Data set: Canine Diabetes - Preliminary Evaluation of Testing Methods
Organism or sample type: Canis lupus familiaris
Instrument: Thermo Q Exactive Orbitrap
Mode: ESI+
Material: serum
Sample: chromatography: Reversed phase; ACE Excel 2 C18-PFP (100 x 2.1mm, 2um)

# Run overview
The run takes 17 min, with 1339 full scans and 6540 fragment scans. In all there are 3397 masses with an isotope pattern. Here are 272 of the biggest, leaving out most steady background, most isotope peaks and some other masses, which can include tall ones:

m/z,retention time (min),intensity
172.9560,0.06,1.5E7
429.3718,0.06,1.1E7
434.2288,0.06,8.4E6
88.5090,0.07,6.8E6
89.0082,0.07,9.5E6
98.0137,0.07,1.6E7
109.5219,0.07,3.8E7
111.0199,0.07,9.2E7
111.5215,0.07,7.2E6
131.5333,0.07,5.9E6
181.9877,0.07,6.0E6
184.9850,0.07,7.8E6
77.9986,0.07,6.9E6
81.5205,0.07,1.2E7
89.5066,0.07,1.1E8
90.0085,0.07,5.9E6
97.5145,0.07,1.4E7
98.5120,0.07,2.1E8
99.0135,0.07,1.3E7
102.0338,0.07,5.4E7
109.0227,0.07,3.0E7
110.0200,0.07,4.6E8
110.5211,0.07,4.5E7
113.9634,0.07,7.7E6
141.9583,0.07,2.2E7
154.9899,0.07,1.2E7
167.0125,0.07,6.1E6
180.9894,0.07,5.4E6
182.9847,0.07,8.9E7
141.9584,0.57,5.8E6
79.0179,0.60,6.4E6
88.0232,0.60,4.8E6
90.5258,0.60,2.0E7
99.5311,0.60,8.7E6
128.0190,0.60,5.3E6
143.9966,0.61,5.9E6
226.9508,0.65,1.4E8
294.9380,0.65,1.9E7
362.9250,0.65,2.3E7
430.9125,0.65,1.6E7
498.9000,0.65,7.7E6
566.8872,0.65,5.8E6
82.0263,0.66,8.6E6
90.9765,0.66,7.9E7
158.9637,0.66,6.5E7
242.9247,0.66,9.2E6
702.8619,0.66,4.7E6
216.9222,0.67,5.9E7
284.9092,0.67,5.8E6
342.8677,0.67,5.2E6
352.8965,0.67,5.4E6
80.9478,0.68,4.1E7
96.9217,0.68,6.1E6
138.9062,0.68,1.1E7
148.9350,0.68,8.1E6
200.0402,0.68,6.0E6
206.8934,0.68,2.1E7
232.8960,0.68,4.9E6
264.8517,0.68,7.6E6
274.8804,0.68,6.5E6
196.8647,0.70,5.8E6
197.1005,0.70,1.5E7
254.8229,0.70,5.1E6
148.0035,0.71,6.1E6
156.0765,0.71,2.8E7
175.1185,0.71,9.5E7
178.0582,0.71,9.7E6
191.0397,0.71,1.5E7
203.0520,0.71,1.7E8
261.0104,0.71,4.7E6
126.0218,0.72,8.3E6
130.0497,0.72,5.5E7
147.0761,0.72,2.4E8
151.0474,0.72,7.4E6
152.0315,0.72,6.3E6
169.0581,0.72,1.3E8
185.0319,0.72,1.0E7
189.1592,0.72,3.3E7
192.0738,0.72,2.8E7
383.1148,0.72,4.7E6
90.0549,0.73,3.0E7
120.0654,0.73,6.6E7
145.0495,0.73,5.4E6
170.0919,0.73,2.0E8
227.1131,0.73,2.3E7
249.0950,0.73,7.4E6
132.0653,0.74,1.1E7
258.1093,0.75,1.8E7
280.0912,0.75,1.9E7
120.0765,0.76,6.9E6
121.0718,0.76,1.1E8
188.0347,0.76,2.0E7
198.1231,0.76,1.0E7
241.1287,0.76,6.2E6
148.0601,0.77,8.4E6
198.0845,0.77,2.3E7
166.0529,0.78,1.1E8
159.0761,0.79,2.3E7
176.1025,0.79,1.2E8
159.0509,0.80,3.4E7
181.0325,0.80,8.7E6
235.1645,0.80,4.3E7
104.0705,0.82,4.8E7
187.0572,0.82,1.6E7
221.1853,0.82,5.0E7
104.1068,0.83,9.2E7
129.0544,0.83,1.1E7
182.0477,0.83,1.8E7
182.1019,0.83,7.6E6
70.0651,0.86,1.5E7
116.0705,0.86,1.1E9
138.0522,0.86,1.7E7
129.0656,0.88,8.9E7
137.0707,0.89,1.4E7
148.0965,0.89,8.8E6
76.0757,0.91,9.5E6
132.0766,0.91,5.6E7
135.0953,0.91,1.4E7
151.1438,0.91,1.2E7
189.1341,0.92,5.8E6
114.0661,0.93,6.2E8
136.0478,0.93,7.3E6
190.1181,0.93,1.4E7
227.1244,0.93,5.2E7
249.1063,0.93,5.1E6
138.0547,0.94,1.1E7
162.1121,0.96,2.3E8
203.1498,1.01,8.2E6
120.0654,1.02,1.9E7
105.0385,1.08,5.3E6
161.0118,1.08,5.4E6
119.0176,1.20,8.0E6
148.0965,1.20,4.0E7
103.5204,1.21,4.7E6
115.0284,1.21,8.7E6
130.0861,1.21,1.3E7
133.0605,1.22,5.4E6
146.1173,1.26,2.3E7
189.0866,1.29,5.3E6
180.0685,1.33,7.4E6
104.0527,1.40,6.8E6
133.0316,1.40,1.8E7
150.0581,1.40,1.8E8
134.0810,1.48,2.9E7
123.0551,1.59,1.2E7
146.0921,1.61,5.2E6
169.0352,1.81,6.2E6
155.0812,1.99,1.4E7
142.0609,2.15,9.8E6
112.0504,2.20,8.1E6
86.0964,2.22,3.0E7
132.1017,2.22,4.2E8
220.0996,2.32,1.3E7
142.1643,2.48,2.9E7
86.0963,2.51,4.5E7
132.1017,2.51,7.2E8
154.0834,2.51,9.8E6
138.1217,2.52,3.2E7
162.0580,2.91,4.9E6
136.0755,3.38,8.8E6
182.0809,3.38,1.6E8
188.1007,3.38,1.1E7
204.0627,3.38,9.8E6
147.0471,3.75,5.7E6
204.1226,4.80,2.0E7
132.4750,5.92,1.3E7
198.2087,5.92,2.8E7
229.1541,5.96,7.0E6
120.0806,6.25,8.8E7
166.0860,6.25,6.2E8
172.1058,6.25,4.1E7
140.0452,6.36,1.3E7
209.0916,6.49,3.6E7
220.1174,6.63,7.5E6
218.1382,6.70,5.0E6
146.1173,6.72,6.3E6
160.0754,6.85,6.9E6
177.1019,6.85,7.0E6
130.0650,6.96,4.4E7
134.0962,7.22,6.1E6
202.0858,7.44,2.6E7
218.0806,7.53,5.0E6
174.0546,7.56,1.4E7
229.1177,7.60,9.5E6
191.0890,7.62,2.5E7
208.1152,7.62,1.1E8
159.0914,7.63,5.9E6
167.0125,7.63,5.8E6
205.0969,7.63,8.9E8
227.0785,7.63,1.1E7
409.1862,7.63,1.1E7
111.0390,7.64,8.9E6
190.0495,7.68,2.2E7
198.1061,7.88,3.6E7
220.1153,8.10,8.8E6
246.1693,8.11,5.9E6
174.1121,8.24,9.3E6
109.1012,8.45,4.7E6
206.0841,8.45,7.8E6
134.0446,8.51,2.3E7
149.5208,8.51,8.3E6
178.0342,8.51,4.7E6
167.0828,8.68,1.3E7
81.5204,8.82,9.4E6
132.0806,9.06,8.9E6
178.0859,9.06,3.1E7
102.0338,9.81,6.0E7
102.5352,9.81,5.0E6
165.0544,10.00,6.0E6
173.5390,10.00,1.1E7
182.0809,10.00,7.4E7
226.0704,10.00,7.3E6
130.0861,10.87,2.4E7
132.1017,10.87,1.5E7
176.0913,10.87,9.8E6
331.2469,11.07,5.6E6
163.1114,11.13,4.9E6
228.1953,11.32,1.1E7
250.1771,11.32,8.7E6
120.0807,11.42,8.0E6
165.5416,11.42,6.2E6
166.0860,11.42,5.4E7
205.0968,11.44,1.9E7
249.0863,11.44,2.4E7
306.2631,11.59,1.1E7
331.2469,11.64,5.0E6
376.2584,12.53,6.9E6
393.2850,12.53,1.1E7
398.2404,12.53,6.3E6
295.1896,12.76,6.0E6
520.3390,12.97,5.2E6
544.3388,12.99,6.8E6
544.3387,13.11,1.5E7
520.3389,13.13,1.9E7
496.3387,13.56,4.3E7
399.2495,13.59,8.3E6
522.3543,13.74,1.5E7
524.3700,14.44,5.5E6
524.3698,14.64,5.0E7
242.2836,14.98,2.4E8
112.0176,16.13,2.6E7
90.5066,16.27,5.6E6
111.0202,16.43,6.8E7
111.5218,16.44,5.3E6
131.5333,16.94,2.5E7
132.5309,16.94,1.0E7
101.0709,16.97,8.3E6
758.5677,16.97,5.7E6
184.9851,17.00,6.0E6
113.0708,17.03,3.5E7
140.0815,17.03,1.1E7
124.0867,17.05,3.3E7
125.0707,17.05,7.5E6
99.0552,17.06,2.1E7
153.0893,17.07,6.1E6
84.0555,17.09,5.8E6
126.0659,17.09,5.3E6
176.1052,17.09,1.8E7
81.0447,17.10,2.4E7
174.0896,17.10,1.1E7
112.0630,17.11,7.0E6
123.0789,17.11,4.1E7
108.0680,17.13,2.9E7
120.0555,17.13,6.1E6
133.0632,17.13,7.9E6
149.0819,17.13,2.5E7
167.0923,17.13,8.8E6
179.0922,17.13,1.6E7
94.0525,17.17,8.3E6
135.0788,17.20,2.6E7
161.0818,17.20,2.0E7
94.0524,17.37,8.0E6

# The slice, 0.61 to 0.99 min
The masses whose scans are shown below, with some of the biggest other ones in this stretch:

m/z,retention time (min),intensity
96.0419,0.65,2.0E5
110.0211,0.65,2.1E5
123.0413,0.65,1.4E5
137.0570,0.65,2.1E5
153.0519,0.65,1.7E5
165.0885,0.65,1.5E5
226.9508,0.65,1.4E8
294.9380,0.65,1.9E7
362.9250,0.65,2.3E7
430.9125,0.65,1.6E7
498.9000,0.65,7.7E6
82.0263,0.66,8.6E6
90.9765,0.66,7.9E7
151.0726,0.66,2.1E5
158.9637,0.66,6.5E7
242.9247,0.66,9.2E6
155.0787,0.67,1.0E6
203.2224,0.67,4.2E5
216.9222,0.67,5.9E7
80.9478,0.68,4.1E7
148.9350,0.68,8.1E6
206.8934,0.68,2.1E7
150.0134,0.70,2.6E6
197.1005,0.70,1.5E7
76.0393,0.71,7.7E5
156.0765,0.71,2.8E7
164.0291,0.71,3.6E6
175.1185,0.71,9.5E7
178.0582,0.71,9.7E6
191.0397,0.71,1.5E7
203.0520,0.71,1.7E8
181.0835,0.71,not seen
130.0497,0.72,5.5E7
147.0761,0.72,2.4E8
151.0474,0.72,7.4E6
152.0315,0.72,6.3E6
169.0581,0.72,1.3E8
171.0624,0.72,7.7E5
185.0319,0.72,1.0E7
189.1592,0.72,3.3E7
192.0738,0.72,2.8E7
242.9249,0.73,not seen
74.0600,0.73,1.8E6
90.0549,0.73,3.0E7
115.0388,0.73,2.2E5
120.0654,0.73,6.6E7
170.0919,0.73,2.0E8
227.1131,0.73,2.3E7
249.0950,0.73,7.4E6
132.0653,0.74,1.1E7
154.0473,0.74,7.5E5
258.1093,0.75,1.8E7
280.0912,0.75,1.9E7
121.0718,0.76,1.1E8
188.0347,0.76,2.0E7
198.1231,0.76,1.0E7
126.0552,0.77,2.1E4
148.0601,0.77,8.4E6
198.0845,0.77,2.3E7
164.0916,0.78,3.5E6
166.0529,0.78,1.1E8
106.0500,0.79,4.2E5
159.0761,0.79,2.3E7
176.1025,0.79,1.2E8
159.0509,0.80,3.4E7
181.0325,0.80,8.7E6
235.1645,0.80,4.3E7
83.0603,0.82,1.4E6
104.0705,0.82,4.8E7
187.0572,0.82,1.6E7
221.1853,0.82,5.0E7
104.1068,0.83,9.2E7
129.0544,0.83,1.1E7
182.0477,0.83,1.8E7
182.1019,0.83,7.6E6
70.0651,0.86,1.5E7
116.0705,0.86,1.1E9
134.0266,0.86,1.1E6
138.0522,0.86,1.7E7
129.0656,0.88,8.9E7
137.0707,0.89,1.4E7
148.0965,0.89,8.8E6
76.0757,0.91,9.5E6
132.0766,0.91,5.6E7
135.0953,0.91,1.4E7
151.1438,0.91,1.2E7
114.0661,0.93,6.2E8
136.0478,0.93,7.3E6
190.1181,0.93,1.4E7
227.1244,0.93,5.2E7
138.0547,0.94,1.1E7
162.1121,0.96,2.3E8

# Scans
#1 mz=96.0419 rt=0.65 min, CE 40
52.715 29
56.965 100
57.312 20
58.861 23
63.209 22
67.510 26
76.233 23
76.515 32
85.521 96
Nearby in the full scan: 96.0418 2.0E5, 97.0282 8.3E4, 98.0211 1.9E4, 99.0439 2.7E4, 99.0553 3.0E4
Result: Ion formula C3H7NNaO+; adduct and structure open. This ion alone may not settle the call. Much of the strong signal is not assigned to this ion.

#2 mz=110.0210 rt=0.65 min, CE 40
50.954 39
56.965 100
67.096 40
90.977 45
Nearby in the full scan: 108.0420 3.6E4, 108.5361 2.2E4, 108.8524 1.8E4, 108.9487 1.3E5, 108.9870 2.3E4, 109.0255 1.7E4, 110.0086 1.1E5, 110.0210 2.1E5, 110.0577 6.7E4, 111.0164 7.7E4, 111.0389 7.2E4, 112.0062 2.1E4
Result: Likely inorganic or metal-containing ion.

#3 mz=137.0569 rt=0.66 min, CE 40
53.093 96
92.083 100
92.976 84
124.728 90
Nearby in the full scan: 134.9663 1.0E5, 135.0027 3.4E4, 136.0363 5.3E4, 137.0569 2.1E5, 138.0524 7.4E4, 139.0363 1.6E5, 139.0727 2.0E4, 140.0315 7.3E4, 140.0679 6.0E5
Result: Ion formula C6H10NaO2+; adduct and structure open. This ion alone may not settle the call. Much of the strong signal is not assigned to this ion.

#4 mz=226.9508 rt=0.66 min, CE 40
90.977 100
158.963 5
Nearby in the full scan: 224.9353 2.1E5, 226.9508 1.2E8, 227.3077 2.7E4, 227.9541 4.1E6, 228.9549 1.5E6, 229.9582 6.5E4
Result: Likely salt cluster ion.

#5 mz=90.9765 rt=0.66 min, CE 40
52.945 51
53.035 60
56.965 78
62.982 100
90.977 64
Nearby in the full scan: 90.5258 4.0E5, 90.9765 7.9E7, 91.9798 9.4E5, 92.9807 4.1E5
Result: Likely salt cluster ion.

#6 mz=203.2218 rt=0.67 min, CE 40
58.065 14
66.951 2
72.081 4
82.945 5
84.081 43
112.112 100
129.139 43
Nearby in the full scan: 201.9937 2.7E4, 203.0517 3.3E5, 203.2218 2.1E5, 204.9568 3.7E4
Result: Spermine, C10H26N4, [M+H]+, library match (level 2). SMILES NCCCNCCCCNCCCN Stereochemistry is not determined. Class: Organic nitrogen compounds > Organonitrogen compounds.
Annotated peaks:
- 58.065 = C3H8N+
- 72.081 = C4H10N+
- 84.081 = C5H10N+
- 129.139 = C7H17N2+ (C3H10N2 lost)

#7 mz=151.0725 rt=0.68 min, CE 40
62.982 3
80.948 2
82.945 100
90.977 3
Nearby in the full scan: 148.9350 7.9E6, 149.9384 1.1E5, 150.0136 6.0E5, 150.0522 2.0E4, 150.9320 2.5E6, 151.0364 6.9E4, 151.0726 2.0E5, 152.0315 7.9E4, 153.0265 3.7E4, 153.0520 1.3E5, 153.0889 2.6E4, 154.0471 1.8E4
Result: Tentative composition C7H12NaO2+. This ion alone may not settle the call. Much of the strong signal is not assigned to this ion. The spectrum may be mixed.

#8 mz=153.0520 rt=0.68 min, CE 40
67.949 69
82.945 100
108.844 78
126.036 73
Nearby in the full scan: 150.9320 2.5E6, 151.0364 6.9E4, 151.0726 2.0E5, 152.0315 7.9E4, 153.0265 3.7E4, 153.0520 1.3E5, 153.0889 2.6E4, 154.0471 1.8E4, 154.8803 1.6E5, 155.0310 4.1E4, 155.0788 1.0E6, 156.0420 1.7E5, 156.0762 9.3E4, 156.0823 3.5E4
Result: Tentative composition C6H10NaO3+. Much of the strong signal is not assigned to this ion.

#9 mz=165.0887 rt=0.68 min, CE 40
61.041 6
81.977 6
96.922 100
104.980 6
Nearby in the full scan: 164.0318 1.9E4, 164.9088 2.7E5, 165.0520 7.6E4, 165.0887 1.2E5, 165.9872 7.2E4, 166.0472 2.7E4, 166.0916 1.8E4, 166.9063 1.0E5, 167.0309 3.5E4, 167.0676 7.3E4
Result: Tentative composition C8H14NaO2+. This ion alone may not settle the call. Much of the strong signal is not assigned to this ion. The spectrum may be mixed.

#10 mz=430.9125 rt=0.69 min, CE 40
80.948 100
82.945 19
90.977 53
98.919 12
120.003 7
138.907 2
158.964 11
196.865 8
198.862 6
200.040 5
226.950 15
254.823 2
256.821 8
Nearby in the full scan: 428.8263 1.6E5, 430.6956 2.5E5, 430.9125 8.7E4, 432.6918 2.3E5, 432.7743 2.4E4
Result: Likely salt cluster ion. The spectrum may be mixed.

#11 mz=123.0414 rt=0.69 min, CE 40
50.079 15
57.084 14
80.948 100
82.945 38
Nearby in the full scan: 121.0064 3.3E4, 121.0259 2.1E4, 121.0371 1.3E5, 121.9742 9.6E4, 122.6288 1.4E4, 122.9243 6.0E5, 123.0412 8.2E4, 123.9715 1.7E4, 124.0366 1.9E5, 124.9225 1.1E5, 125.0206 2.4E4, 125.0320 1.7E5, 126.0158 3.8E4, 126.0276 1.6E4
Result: Tentative composition C5H8NaO2+. This ion alone may not settle the call. Much of the strong signal is not assigned to this ion. The spectrum may be mixed.

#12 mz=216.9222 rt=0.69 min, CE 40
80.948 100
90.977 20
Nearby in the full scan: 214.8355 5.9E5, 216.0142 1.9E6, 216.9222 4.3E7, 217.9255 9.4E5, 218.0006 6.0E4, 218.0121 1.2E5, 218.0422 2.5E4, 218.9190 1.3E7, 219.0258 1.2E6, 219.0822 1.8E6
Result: Likely salt cluster ion: C2O2ClF3Na3+.

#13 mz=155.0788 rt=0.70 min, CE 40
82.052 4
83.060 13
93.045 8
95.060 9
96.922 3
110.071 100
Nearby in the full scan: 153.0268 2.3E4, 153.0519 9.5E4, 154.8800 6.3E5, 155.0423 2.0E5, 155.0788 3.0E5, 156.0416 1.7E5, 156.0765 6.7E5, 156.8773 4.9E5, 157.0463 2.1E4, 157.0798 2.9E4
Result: Ion formula C5H12N2NaO2+; adduct and structure open. This ion alone may not settle the call. The spectrum may be mixed.

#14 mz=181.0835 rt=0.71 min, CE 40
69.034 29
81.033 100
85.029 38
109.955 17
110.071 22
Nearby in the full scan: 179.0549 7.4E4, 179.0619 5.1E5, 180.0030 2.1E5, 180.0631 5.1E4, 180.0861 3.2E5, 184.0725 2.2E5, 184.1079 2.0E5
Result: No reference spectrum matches. No formula scored well.

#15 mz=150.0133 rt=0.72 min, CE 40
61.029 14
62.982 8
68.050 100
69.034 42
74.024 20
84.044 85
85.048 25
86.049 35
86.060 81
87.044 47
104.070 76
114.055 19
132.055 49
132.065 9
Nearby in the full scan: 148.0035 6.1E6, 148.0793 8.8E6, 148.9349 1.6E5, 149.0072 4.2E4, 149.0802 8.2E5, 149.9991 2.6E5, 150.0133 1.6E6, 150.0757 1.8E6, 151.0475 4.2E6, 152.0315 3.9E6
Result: Likely inorganic or metal-containing ion. This scan alone may not settle the call. The spectrum may be mixed.

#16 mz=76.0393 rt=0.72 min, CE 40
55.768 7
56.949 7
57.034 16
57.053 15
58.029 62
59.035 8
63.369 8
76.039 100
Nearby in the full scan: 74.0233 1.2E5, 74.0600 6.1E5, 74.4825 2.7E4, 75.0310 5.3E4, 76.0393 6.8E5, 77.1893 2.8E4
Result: C2H6NO2+; most likely C2H5NO2 as [M+H]+. No structure assigned.
Ranked candidates for C2H5NO2 [M+H]+:
- 0.34 Glycine, NCC(=O)O
- 0.09 N,N-dihydroxyethenamine, C=CN(O)O
- 0.07 Methyl carbamate, COC(N)=O
- 0.06 Nitroethane, CC[N+](=O)[O-]
- 0.44 not listed
Annotated peaks:
- 58.029 = C2H4NO+ (H2O lost)
- 76.039 = C2H6NO2+ precursor

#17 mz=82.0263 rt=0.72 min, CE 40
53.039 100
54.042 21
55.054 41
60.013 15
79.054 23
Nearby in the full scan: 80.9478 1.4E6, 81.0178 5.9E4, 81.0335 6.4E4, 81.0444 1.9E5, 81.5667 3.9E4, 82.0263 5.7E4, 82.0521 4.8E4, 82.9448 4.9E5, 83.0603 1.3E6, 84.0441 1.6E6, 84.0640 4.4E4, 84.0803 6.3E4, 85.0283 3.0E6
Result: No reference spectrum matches. No formula scored well. The spectrum may be mixed.

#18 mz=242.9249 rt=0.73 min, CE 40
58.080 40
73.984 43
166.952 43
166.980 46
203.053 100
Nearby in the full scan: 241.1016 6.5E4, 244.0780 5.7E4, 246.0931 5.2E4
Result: Likely salt cluster ion: C3H3O6Na3K+. This scan alone may not settle the call.

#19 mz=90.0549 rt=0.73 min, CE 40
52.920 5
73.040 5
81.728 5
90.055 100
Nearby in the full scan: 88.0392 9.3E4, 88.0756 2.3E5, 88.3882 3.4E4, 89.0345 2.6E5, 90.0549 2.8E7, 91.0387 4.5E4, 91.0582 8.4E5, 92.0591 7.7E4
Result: Ion formula C3H8NO2+; adduct and structure open. This scan alone may not settle the call.

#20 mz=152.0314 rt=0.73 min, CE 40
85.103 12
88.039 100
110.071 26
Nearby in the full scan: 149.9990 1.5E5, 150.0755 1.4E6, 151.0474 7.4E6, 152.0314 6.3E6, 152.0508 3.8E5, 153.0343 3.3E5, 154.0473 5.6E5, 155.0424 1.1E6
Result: Ion formula C5H7NNaO3+; adduct and structure open. This ion alone may not settle the call.
Annotated peaks:
- 88.039 = C3H6NO2+ (C2HNaO lost)

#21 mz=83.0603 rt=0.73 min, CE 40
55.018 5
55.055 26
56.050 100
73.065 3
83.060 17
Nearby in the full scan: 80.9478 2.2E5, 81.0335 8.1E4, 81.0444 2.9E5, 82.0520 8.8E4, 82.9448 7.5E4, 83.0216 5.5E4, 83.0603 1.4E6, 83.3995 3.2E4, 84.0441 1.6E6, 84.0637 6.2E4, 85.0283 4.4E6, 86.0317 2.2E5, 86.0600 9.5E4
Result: C4H7N2+; most likely C4H6N2 as [M+H]+. No structure assigned.
Ranked candidates for C4H6N2 [M+H]+:
- 0.16 Fomepizole, Cc1cn[nH]c1
- 0.06 4-methylimidazole, Cc1cnc[nH]1
- 0.04 N-methylpyrazole, Cn1cccn1
- 0.74 not listed
Annotated peaks:
- 56.050 = C3H6N+ (HCN lost)
- 83.060 = C4H7N2+ precursor

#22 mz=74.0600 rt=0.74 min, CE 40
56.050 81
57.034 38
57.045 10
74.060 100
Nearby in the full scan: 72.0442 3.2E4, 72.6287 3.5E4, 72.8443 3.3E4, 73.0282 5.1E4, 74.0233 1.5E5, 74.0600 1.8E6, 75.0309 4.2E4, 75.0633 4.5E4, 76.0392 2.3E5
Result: Tentatively Aminoacetone, CC(=O)CN (C3H7NO, [M+H]+).
Ranked candidates for C3H7NO [M+H]+:
- 0.51 Aminoacetone, CC(=O)CN
- 0.49 not listed
Annotated peaks:
- 56.050 = C3H6N+ (H2O lost)
- 57.034 = C3H5O+ (NH3 lost)
- 74.060 = C3H8NO+ precursor

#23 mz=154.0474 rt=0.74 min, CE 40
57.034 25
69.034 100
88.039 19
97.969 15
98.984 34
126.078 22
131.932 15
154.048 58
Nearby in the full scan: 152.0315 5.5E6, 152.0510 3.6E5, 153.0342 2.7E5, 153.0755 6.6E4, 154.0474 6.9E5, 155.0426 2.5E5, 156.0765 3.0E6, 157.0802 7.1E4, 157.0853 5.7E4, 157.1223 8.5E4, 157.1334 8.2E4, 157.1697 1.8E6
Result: Tentative composition C5H9NNaO3+. This ion alone may not settle the call.
Annotated peaks:
- 57.034 = C3H5O+ (C2H4NNaO2 lost)
- 69.034 = C4H5O+ (CH4NNaO2 lost)
- 88.039 = C3H6NO2+ (C2H3NaO lost)
- 154.048 = C5H9NNaO3+ precursor

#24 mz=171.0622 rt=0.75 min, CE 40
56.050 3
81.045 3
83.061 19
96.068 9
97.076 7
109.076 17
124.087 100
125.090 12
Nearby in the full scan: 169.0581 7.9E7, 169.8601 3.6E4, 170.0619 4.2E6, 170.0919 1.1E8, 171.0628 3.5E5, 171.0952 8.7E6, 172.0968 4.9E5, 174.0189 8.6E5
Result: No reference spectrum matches. No formula scored well. The spectrum may be mixed.

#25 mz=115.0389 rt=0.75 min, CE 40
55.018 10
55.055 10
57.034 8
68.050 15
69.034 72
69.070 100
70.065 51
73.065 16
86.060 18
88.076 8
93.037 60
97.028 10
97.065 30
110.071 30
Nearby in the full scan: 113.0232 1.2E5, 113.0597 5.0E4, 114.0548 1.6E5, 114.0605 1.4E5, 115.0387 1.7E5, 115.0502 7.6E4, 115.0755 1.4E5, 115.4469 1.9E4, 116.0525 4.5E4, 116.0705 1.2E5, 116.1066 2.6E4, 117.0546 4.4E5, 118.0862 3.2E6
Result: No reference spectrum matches. No formula scored well. Precursor loses CH2O2 to 69.034. The spectrum may be mixed.

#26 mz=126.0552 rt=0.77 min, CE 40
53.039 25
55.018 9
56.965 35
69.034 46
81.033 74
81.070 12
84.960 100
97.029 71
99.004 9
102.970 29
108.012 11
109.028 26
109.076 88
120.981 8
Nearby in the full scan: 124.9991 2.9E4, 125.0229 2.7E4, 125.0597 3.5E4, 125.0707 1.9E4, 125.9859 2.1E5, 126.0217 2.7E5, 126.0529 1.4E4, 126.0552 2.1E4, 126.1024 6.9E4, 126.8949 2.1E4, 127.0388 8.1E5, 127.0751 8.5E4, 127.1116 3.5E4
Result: Ion formula C6H8NO2+; adduct and structure open. Much of the strong signal is not assigned to this ion. The spectrum may be mixed.

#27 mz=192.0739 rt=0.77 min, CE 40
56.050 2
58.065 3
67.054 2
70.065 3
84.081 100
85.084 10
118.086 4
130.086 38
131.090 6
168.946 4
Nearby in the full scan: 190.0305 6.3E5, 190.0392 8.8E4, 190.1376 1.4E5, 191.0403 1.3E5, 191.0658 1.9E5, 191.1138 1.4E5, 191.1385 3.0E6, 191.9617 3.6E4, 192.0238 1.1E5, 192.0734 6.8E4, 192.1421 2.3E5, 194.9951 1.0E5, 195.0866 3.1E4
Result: C7H11N3NaO2+; most likely C7H11N3O2 as [M+Na]+. No structure assigned. Likely class: Carboxylic acids and derivatives. This ion alone may not settle the call. The spectrum may be mixed.
Annotated peaks:
- 84.081 = C5H10N+

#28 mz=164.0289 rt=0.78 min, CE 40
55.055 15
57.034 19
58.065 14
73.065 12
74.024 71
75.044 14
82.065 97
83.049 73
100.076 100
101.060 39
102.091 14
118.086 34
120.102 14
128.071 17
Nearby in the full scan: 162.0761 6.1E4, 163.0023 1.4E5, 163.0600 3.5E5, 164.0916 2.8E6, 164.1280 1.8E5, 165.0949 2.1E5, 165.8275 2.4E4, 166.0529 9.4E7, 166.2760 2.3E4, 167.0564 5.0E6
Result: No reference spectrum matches. No formula scored well. The spectrum may be mixed.

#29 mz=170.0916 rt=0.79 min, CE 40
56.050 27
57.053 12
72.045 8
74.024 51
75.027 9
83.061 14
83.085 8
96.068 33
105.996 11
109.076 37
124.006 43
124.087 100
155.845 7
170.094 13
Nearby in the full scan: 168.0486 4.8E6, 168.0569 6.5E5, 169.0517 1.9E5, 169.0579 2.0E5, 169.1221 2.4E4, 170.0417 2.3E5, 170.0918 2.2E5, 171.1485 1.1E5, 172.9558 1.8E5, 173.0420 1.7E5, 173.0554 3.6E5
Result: Elutes with scan 27, and the two masses fit one molecule, C7H11N3O2, as [M+Na]+ there and [M+H]+ here. The ion is then C7H12N3O2+.
Ranked candidates:
- 0.26 1-Methyl-L-histidine, Cn1cnc(CC(N)C(=O)O)c1 as [M+H]+
- 0.13 3-methylhistidine, C[n+]1c[nH]cc1CC(N)C(=O)O as [M+H]+
- 0.12 2-amino-3-(2-methylpyrazol-3-yl)propanoic acid, Cn1nccc1CC(N)C(=O)O as [M+H]+
- 0.49 not listed
Annotated peaks:
- 56.050 = C3H6N+
- 72.045 = C3H6NO+ (C4H6N2O lost)
- 74.024 = C2H4NO2+ (C5H8N2 lost)
- 83.061 = C4H7N2+ (C3H5NO2 lost)
- 83.085 = C6H11+ (CHN3O2 lost)
- 109.076 = C6H9N2+ (CH3NO2 lost)
- 124.087 = C6H10N3+ (CH2O2 lost)
- 170.094 = C7H12N3O2+ precursor

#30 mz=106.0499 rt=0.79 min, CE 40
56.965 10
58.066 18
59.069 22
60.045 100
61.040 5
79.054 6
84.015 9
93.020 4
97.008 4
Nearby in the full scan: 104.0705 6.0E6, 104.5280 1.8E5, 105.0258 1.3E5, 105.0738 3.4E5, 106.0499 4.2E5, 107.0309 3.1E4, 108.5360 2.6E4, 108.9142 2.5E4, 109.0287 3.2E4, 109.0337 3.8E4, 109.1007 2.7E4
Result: Ion formula C3H8NO3+; adduct and structure open.
Ranked candidates for C3H7NO3 [M+H]+:
- 0.10 SERINE, NC(CO)C(=O)O
- 0.90 not listed
Annotated peaks:
- 60.045 = C2H6NO+ (CH2O2 lost)

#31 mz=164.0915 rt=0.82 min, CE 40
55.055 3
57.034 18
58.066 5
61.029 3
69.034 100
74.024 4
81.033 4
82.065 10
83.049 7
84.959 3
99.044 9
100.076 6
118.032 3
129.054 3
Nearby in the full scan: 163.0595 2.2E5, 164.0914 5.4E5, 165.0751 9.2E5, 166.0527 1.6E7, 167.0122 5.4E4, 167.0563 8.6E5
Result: Ion formula C6H14NO4+; adduct and structure open.
Annotated peaks:
- 57.034 = C3H5O+
- 58.066 = C3H8N+
- 69.034 = C4H5O+
- 74.024 = C2H4NO2+ (C4H10O2 lost)
- 81.033 = C5H5O+
- 82.065 = C5H8N+
- 83.049 = C5H7O+
- 99.044 = C5H7O2+
- 100.076 = C5H10NO+ (CH2O2 + H2O lost)

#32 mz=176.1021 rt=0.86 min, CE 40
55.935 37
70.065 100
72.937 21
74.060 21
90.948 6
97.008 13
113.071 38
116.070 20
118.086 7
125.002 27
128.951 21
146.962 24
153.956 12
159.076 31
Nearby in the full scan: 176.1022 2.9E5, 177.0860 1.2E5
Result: Likely Citrulline, NC(=O)NCCCC(N)C(=O)O or a close isomer (C6H13N3O3, [M+H]+). Likely class: Carboxylic acids and derivatives.
Ranked candidates for C6H13N3O3 [M+H]+:
- 0.45 Citrulline, NC(=O)NCCCC(N)C(=O)O
- 0.55 not listed
Annotated peaks:
- 70.065 = C4H8N+
- 74.060 = C3H8NO+
- 113.071 = C5H9N2O+ (CH5NO2 lost)
- 116.070 = C5H10NO2+ (CH4N2O lost)
- 118.086 = C5H12NO2+ (CH2N2O lost)
- 159.076 = C6H11N2O3+ (NH3 lost)

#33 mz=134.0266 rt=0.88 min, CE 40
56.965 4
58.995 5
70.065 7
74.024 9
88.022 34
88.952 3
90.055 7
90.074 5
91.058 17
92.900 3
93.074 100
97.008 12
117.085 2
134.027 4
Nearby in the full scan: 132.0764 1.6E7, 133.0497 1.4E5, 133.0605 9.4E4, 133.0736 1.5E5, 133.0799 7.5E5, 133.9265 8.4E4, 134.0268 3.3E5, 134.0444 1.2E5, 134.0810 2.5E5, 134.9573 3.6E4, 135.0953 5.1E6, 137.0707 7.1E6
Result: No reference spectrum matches. No formula scored well. Precursor loses CH2O2 to 88.022. The spectrum may be mixed.

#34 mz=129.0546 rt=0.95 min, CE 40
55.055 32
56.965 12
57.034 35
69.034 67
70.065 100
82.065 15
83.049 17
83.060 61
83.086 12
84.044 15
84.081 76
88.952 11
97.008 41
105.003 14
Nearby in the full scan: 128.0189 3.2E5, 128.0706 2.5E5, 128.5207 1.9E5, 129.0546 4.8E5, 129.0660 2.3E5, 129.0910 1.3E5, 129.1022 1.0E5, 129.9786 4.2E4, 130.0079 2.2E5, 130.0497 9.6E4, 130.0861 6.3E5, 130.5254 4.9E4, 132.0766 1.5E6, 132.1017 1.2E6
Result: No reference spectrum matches. No formula scored well. Precursor loses C2H4O2 to 69.034, C2H2O3 to 55.055. The spectrum may be mixed.

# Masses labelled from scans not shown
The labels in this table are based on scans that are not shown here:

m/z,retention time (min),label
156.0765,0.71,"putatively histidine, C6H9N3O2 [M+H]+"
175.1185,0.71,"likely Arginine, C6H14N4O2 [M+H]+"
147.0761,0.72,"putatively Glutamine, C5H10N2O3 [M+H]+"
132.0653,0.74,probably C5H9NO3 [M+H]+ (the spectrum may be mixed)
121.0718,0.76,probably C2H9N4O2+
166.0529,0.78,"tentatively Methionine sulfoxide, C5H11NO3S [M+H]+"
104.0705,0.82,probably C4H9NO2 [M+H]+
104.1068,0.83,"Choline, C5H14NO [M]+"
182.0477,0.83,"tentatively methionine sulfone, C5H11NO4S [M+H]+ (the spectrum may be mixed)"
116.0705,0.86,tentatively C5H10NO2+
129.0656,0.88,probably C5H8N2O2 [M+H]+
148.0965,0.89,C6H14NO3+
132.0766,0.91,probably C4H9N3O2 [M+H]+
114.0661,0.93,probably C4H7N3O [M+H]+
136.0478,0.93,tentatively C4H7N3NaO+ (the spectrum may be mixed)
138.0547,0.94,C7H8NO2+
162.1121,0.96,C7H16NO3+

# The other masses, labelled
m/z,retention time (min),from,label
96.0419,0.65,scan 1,probably C3H7NNaO+ (the spectrum may be mixed)
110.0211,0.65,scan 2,probably an inorganic or metal-containing ion
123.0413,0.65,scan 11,tentatively C5H8NaO2+ (the spectrum may be mixed)
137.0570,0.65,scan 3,probably C6H10NaO2+ (the spectrum may be mixed)
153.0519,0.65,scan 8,tentatively C6H10NaO3+ (the spectrum may be mixed)
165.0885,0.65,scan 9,tentatively C8H14NaO2+ (the spectrum may be mixed)
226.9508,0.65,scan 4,probably a salt cluster ion
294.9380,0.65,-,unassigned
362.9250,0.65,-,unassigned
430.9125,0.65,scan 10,probably a salt cluster ion
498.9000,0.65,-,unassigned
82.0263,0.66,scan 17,unassigned
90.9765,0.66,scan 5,probably a salt cluster ion
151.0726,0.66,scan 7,tentatively C7H12NaO2+ (the spectrum may be mixed)
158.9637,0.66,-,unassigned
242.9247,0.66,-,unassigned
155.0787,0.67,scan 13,probably C5H12N2NaO2+ (the spectrum may be mixed)
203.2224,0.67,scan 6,"putatively Spermine, C10H26N4 [M+H]+"
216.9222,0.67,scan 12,probably a salt cluster ion
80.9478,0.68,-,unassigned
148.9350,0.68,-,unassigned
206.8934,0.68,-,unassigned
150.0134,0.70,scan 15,probably an inorganic or metal-containing ion
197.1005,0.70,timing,probably [M+Na]+ of the molecule that gives 175.1185 (likely Arginine)
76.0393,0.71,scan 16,probably C2H5NO2 [M+H]+
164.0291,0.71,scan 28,unassigned
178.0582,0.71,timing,probably [M+Na]+ of the molecule that gives 156.0765 (putatively histidine)
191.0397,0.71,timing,probably [M+2Na-H]+ of the molecule that gives 147.0761 (putatively Glutamine)
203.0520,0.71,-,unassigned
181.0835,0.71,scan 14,unassigned
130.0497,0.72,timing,probably [M+H-NH3]+ of the molecule that gives 147.0761 (putatively Glutamine)
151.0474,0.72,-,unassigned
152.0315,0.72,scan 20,probably C5H7NNaO3+
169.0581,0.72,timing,probably [M+Na]+ of the molecule that gives 147.0761 (putatively Glutamine)
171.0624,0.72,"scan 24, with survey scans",probably an isotope peak of 169.0581
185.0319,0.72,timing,probably [M+K]+ of the molecule that gives 147.0761 (putatively Glutamine)
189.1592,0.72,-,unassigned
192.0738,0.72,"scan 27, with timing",probably [M+Na]+ of the molecule that gives 170.0919 (C7H11N3O2)
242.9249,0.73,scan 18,"probably a salt cluster ion (not in the survey scan, so doubtful)"
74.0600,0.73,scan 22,"tentatively Aminoacetone, C3H7NO [M+H]+"
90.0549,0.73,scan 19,probably C3H8NO2+
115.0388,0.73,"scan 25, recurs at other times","unassigned (perhaps background, or a peak's tail)"
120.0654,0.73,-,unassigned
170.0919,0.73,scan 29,probably C7H11N3O2 [M+H]+
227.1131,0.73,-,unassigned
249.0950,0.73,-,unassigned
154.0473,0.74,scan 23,tentatively C5H9NNaO3+
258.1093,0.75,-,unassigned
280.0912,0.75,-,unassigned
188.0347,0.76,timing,probably [M+Na]+ of the molecule that gives 166.0529 (tentatively Methionine sulfoxide)
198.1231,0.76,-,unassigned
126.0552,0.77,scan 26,probably C6H8NO2+ (the spectrum may be mixed)
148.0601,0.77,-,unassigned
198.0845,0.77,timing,probably [M+Na]+ of the molecule that gives 176.1025 (likely Citrulline or an isomer)
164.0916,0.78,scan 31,C6H14NO4+
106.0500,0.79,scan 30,C3H8NO3+
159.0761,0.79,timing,probably [M+H-NH3]+ of the molecule that gives 176.1025 (likely Citrulline or an isomer)
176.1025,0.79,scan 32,"likely Citrulline or an isomer, C6H13N3O3 [M+H]+"
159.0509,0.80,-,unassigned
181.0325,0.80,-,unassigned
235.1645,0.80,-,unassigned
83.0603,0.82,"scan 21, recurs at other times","probably C4H6N2 [M+H]+ (perhaps background, or a peak's tail)"
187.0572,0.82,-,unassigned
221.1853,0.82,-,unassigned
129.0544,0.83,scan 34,unassigned
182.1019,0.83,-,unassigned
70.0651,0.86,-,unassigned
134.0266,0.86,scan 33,unassigned
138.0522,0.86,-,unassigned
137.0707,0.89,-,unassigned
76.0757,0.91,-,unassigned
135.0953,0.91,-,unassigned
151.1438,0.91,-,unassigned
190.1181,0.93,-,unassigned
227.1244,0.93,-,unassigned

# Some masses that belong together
- At 0.71 min, 2 masses probably come from one molecule, likely Arginine (C6H14N4O2): 175.1185 [M+H]+ and 197.1005 [M+Na]+.
- At 0.71 min, 2 masses probably come from one molecule, putatively histidine (C6H9N3O2): 156.0765 [M+H]+ and 178.0582 [M+Na]+.
- At 0.72 min, 5 masses probably come from one molecule, putatively Glutamine (C5H10N2O3): 147.0761 [M+H]+, 169.0581 [M+Na]+, 185.0319 [M+K]+, 191.0397 [M+2Na-H]+ and 130.0497 [M+H-NH3]+.
- At 0.73 min, 2 masses probably come from one molecule, C7H11N3O2: 170.0919 [M+H]+ and 192.0738 [M+Na]+.
- At 0.78 min, 2 masses probably come from one molecule, tentatively Methionine sulfoxide (C5H11NO3S): 166.0529 [M+H]+ and 188.0347 [M+Na]+.
- At 0.79 min, 3 masses probably come from one molecule, likely Citrulline or an isomer (C6H13N3O3): 176.1025 [M+H]+, 198.0845 [M+Na]+ and 159.0761 [M+H-NH3]+.